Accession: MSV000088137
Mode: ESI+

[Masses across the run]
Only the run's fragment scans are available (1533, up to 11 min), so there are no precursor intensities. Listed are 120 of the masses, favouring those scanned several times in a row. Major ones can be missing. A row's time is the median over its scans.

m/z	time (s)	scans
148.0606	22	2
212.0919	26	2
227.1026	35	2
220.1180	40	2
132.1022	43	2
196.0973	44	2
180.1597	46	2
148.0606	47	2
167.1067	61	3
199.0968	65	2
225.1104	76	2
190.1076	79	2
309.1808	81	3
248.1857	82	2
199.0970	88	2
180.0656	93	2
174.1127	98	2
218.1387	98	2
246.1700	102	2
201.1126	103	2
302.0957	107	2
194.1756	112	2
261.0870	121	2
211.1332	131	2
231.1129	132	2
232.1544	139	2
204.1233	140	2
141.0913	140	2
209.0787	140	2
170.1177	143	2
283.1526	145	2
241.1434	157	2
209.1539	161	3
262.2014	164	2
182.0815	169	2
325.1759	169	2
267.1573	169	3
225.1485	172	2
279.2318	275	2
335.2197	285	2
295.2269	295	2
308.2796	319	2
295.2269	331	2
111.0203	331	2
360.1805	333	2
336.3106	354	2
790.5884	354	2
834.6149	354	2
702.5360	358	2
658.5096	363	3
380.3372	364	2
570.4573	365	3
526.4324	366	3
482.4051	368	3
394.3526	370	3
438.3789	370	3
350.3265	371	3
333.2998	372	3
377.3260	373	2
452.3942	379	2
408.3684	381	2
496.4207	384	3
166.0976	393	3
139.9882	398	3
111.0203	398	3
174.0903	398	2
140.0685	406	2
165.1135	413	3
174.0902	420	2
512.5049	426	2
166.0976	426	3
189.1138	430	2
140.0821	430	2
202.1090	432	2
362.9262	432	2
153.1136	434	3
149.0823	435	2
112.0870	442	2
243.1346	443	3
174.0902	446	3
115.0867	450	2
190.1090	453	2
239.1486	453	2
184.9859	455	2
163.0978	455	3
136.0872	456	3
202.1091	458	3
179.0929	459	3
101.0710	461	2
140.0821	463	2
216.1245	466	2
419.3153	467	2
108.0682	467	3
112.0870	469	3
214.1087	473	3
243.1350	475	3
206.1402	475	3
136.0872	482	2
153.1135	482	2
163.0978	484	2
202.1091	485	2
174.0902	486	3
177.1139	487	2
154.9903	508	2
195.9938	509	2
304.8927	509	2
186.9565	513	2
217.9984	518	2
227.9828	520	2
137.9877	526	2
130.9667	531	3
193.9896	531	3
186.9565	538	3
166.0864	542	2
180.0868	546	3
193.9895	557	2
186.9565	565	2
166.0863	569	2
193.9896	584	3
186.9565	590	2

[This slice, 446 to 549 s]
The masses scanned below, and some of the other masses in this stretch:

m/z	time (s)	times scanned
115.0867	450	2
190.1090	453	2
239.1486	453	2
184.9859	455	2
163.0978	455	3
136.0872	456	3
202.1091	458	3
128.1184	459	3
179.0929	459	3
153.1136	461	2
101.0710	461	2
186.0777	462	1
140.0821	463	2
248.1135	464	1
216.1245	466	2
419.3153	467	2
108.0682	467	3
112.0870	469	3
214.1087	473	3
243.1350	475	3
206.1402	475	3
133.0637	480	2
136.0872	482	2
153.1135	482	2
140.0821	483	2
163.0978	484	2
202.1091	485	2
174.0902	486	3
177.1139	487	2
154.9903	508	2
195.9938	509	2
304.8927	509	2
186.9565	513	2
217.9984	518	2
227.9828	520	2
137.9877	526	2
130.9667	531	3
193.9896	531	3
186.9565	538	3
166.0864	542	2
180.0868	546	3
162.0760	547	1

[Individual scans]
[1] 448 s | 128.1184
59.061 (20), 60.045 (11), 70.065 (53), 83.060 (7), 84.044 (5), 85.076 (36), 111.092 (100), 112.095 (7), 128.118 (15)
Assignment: Ion formula C6H14N3+; adduct and structure open.
Ranked candidates for C6H13N3 [M+H]+: 2-(2-methyl-4,5-dihydroimidazol-1-yl)ethanamine, CC1=NCCN1CCN: 0.10 | other: 0.90
Peaks: 128.118 C6H14N3+ precursor | 111.092 C6H11N2+ (loss of NH3) | 85.076 C4H9N2+ (loss of C2H5N) | 83.060 C4H7N2+ (loss of C2H7N) | 70.065 C4H8N+ (loss of C2H6N2) | 59.061 C2H7N2+ (loss of C4H7N)

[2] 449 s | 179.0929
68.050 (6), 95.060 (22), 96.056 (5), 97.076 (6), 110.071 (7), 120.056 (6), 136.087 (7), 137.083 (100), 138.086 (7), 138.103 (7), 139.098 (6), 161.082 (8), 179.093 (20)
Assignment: Ion formula C8H11N4O+; adduct and structure open.
Peaks: 179.093 C8H11N4O+ precursor | 161.082 C8H9N4+ (loss of H2O) | 137.083 C6H9N4+ (loss of C2H2O) | 136.087 C7H10N3+ (loss of HNCO) | 120.056 C6H6N3+ (loss of C2H5NO) | 110.071 C5H8N3+ (loss of C3H3NO) | 97.076 C5H9N2+ (loss of C3H2N2O) | 96.056 C4H6N3+ (loss of C4H5NO) | 95.060 C5H7N2+ (loss of C3H4N2O) | 68.050 C4H6N+ (loss of C4H5N3O)

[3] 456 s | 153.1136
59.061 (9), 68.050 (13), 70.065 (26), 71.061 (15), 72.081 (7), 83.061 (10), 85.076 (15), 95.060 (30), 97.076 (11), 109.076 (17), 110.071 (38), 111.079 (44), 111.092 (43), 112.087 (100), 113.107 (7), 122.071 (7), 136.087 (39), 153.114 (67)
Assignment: Ion formula C7H13N4+; adduct and structure open.
Peaks: 153.114 C7H13N4+ precursor | 136.087 C7H10N3+ (loss of NH3) | 122.071 C6H8N3+ (loss of CH5N) | 113.107 C6H13N2+ (loss of CN2) | 112.087 C5H10N3+ (loss of C2H3N) | 111.092 C6H11N2+ (loss of CH2N2) | 110.071 C5H8N3+ (loss of C2H5N) | 109.076 C6H9N2+ (loss of CH4N2) | 97.076 C5H9N2+ (loss of C2H4N2) | 95.060 C5H7N2+ (loss of C2H6N2) | 85.076 C4H9N2+ (loss of C3H4N2) | 83.061 C4H7N2+ (loss of C3H6N2) | 72.081 C4H10N+ (loss of C3H3N3) | 71.061 C3H7N2+ (loss of C4H6N2) | 70.065 C4H8N+ (loss of C3H5N3) | 68.050 C4H6N+ (loss of C3H7N3) | 59.061 C2H7N2+ (loss of C5H6N2)

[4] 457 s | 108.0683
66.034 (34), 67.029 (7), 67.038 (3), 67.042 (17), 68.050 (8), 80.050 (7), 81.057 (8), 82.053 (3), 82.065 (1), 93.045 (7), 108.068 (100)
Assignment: Precursor loses HCN to 81.057. Fragments with one fitting formula: 93.045 C5H5N2+, 80.050 C5H6N+, 68.050 C4H6N+, 67.029 C3H3N2+, 66.034 C4H4N+.

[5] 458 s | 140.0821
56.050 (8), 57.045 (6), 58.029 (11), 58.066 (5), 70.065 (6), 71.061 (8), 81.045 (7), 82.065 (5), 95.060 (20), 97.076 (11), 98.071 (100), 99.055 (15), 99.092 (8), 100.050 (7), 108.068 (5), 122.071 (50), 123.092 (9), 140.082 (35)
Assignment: C6H10N3O+; most likely C6H9N3O as [M+H]+. No structure assigned.
Peaks: 140.082 C6H10N3O+ precursor | 122.071 C6H8N3+ (loss of H2O) | 100.050 C3H6N3O+ (loss of C3H4) | 99.055 C4H7N2O+ (loss of C2H3N) | 98.071 C4H8N3+ (loss of C2H2O) | 97.076 C5H9N2+ (loss of HNCO) | 95.060 C5H7N2+ (loss of CH3NO) | 82.065 C5H8N+ (loss of CH2N2O) | 81.045 C4H5N2+ (loss of C2H5NO) | 71.061 C3H7N2+ (loss of C3H3NO) | 70.065 C4H8N+ (loss of C2H2N2O) | 58.066 C3H8N+ (loss of C3H2N2O) | 58.029 C2H4NO+ (loss of C4H6N2) | 57.045 C2H5N2+ (loss of C4H5NO) | 56.050 C3H6N+ (loss of C3H4N2O)

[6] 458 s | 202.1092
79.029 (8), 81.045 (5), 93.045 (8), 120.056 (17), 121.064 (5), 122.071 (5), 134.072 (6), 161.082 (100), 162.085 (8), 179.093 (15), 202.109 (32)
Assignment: Ion formula C10H12N5+; adduct and structure open.
Peaks: 202.109 C10H12N5+ precursor | 161.082 C8H9N4+ (loss of C2H3N) | 134.072 C7H8N3+ (loss of C3H4N2) | 122.071 C6H8N3+ (loss of C4H4N2) | 120.056 C6H6N3+ (loss of C4H6N2) | 93.045 C5H5N2+ (loss of C5H7N3) | 81.045 C4H5N2+ (loss of C6H7N3) | 79.029 C4H3N2+ (loss of C6H9N3)

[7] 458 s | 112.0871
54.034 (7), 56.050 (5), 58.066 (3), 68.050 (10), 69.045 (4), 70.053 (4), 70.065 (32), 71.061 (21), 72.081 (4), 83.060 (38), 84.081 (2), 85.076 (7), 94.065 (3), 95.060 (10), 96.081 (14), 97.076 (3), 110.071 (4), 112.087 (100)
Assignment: Ion formula C5H10N3+; adduct and structure open.
Peaks: 112.087 C5H10N3+ precursor | 95.060 C5H7N2+ (loss of NH3) | 85.076 C4H9N2+ (loss of HCN) | 83.060 C4H7N2+ (loss of CH3N) | 72.081 C4H10N+ (loss of CN2) | 71.061 C3H7N2+ (loss of C2H3N) | 70.065 C4H8N+ (loss of CH2N2) | 69.045 C3H5N2+ (loss of C2H5N) | 68.050 C4H6N+ (loss of CH4N2) | 58.066 C3H8N+ (loss of C2H2N2) | 56.050 C3H6N+ (loss of C2H4N2) | 54.034 C3H4N+ (loss of C2H6N2)

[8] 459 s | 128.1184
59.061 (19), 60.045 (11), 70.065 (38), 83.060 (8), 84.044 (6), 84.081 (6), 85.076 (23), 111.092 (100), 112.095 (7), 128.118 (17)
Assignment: Ion formula C6H14N3+; adduct and structure open.
Ranked candidates for C6H13N3 [M+H]+: 2-(2-methyl-4,5-dihydroimidazol-1-yl)ethanamine, CC1=NCCN1CCN: 0.10 | other: 0.90
Peaks: 128.118 C6H14N3+ precursor | 111.092 C6H11N2+ (loss of NH3) | 85.076 C4H9N2+ (loss of C2H5N) | 84.081 C5H10N+ (loss of CH4N2) | 83.060 C4H7N2+ (loss of C2H7N) | 70.065 C4H8N+ (loss of C2H6N2) | 59.061 C2H7N2+ (loss of C4H7N)

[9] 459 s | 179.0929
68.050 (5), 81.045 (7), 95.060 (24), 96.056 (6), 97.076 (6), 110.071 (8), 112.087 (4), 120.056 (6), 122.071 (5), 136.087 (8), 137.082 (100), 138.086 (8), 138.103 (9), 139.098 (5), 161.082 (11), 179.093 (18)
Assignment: Ion formula C8H11N4O+; adduct and structure open.
Peaks: 179.093 C8H11N4O+ precursor | 161.082 C8H9N4+ (loss of H2O) | 137.082 C6H9N4+ (loss of C2H2O) | 136.087 C7H10N3+ (loss of HNCO) | 122.071 C6H8N3+ (loss of C2H3NO) | 120.056 C6H6N3+ (loss of C2H5NO) | 112.087 C5H10N3+ (loss of C3HNO) | 110.071 C5H8N3+ (loss of C3H3NO) | 97.076 C5H9N2+ (loss of C3H2N2O) | 96.056 C4H6N3+ (loss of C4H5NO) | 95.060 C5H7N2+ (loss of C3H4N2O) | 81.045 C4H5N2+ (loss of C4H6N2O) | 68.050 C4H6N+ (loss of C4H5N3O)

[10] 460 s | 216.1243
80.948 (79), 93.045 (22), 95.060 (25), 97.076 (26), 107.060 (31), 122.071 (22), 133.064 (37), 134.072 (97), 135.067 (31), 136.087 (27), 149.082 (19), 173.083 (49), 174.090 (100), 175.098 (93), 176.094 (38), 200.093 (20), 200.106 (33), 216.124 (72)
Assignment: Ion formula C11H14N5+; adduct and structure open. A better scan would help confirm this.
Peaks: 216.124 C11H14N5+ precursor | 200.106 C11H12N4+• | 200.093 C10H10N5+ (loss of CH4) | 176.094 C8H10N5+ (loss of C3H4) | 175.098 C9H11N4+ (loss of C2H3N) | 174.090 C9H10N4+• | 173.083 C9H9N4+ (loss of C2H5N) | 149.082 C7H9N4+ (loss of C4H5N) | 136.087 C7H10N3+ (loss of C4H4N2) | 135.067 C6H7N4+ (loss of C5H7N) | 134.072 C7H8N3+ (loss of C4H6N2) | 133.064 C7H7N3+• | 122.071 C6H8N3+ (loss of C5H6N2) | 107.060 C6H7N2+ (loss of C5H7N3) | 97.076 C5H9N2+ (loss of C6H5N3) | 95.060 C5H7N2+ (loss of C6H7N3) | 93.045 C5H5N2+ (loss of C6H9N3)

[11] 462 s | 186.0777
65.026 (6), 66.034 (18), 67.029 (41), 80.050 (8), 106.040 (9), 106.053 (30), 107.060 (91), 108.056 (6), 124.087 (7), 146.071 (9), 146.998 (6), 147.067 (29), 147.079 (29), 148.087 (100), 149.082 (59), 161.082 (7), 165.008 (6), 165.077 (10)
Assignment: Fragments with one fitting formula: 124.087 C6H10N3+, 108.056 C5H6N3+, 107.060 C6H7N2+, 106.040 C5H4N3+, 80.050 C5H6N+, 67.029 C3H3N2+, 66.034 C4H4N+.

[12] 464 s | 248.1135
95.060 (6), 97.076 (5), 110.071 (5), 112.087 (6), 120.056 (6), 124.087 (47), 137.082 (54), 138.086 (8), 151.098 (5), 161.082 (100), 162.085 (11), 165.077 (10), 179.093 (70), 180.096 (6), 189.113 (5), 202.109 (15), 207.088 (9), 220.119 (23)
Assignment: Tentative composition C11H14N5O2+.
Peaks: 220.119 C10H14N5O+ (loss of CO) | 207.088 C9H11N4O2+ (loss of C2H3N) | 202.109 C10H12N5+ (loss of CH2O2) | 189.113 C10H13N4+ (loss of CHNO2) | 179.093 C8H11N4O+ (loss of C3H3NO) | 165.077 C7H9N4O+ (loss of C4H5NO) | 161.082 C8H9N4+ (loss of C3H5NO2) | 151.098 C7H11N4+ (loss of C4H3NO2) | 137.082 C6H9N4+ (loss of C5H5NO2) | 124.087 C6H10N3+ (loss of C5H4N2O2) | 120.056 C6H6N3+ (loss of C5H8N2O2) | 112.087 C5H10N3+ (loss of C6H4N2O2) | 110.071 C5H8N3+ (loss of C6H6N2O2) | 97.076 C5H9N2+ (loss of C6H5N3O2) | 95.060 C5H7N2+ (loss of C6H7N3O2)

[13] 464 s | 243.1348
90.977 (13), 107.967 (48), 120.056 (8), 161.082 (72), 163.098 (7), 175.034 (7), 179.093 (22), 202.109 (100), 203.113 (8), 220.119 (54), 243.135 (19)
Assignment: Tentative composition C12H15N6+. This ion alone may not settle the call.
Peaks: 243.135 C12H15N6+ precursor | 202.109 C10H12N5+ (loss of C2H3N) | 163.098 C8H11N4+ (loss of C4H4N2) | 161.082 C8H9N4+ (loss of C4H6N2) | 120.056 C6H6N3+ (loss of C6H9N3)

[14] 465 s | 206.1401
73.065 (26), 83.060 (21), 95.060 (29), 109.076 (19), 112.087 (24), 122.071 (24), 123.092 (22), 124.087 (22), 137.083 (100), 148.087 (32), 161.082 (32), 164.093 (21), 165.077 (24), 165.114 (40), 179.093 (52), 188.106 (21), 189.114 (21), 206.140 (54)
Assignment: Tentative composition C10H16N5+.
Peaks: 206.140 C10H16N5+ precursor | 189.114 C10H13N4+ (loss of NH3) | 188.106 C10H12N4+• | 165.114 C8H13N4+ (loss of C2H3N) | 164.093 C7H10N5+ (loss of C3H6) | 161.082 C8H9N4+ (loss of C2H7N) | 148.087 C8H10N3+ (loss of C2H6N2) | 137.083 C6H9N4+ (loss of C4H7N) | 124.087 C6H10N3+ (loss of C4H6N2) | 123.092 C7H11N2+ (loss of C3H5N3) | 122.071 C6H8N3+ (loss of C4H8N2) | 112.087 C5H10N3+ (loss of C5H6N2) | 109.076 C6H9N2+ (loss of C4H7N3) | 95.060 C5H7N2+ (loss of C5H9N3) | 83.060 C4H7N2+ (loss of C6H9N3)

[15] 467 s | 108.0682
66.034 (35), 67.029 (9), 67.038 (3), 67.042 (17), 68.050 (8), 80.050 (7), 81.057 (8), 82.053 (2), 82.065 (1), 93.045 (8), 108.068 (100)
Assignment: Precursor loses HCN to 81.057. Fragments with one fitting formula: 93.045 C5H5N2+, 80.050 C5H6N+, 68.050 C4H6N+, 67.029 C3H3N2+, 66.034 C4H4N+.

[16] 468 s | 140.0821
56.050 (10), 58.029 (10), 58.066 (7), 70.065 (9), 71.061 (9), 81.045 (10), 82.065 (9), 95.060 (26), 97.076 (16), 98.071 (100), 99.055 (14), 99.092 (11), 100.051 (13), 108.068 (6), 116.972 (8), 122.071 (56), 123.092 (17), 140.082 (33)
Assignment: C6H10N3O+; most likely C6H9N3O as [M+H]+. No structure assigned.
Peaks: 140.082 C6H10N3O+ precursor | 122.071 C6H8N3+ (loss of H2O) | 100.051 C3H6N3O+ (loss of C3H4) | 99.055 C4H7N2O+ (loss of C2H3N) | 98.071 C4H8N3+ (loss of C2H2O) | 97.076 C5H9N2+ (loss of HNCO) | 95.060 C5H7N2+ (loss of CH3NO) | 82.065 C5H8N+ (loss of CH2N2O) | 81.045 C4H5N2+ (loss of C2H5NO) | 71.061 C3H7N2+ (loss of C3H3NO) | 70.065 C4H8N+ (loss of C2H2N2O) | 58.066 C3H8N+ (loss of C3H2N2O) | 58.029 C2H4NO+ (loss of C4H6N2) | 56.050 C3H6N+ (loss of C3H4N2O)

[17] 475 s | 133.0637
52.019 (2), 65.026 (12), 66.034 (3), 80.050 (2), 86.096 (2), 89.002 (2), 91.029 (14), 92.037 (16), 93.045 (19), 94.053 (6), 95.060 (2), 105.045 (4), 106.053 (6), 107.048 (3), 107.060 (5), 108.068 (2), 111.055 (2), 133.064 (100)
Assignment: Precursor loses HCN to 106.053. Fragments with one fitting formula: 105.045 C6H5N2+, 93.045 C5H5N2+, 91.029 C5H3N2+, 86.096 C5H12N+, 66.034 C4H4N+.

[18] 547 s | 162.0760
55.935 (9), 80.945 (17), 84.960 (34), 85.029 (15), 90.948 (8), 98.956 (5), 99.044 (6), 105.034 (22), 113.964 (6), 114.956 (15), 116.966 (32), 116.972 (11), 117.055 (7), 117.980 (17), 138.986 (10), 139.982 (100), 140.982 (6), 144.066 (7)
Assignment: Tentative composition C6H12NO4+. Much of the strong signal is not assigned to this ion.

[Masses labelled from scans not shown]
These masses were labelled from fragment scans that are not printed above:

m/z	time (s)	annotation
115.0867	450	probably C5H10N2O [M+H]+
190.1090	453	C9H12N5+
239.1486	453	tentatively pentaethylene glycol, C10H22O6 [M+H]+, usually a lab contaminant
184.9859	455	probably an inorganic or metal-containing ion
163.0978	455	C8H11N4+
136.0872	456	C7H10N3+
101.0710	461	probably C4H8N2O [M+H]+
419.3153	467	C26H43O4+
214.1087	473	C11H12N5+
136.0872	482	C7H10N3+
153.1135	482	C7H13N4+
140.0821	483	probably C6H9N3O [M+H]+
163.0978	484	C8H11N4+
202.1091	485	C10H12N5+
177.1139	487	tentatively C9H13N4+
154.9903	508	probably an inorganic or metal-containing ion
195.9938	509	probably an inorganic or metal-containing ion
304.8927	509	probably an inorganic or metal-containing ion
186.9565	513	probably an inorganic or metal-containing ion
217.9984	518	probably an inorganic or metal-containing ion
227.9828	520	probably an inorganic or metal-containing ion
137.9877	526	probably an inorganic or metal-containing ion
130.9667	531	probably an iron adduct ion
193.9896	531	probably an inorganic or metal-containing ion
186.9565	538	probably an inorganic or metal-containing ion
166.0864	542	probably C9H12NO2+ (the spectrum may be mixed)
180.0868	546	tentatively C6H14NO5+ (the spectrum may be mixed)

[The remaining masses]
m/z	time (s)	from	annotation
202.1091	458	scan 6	C10H12N5+
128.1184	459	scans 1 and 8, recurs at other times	C6H14N3+ (perhaps background, or a peak's tail)
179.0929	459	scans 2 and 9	C8H11N4O+
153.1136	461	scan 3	C7H13N4+
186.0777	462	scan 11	unknown
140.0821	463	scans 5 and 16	probably C6H9N3O [M+H]+
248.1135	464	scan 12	tentatively C11H14N5O2+
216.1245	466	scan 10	probably C11H14N5+
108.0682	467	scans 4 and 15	unknown
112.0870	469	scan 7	C5H10N3+
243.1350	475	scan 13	tentatively C12H15N6+
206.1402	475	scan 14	tentatively C10H16N5+
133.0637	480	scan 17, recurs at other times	unknown (perhaps background, or a peak's tail)
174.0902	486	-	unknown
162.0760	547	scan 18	tentatively C6H12NO4+ (the spectrum may be mixed)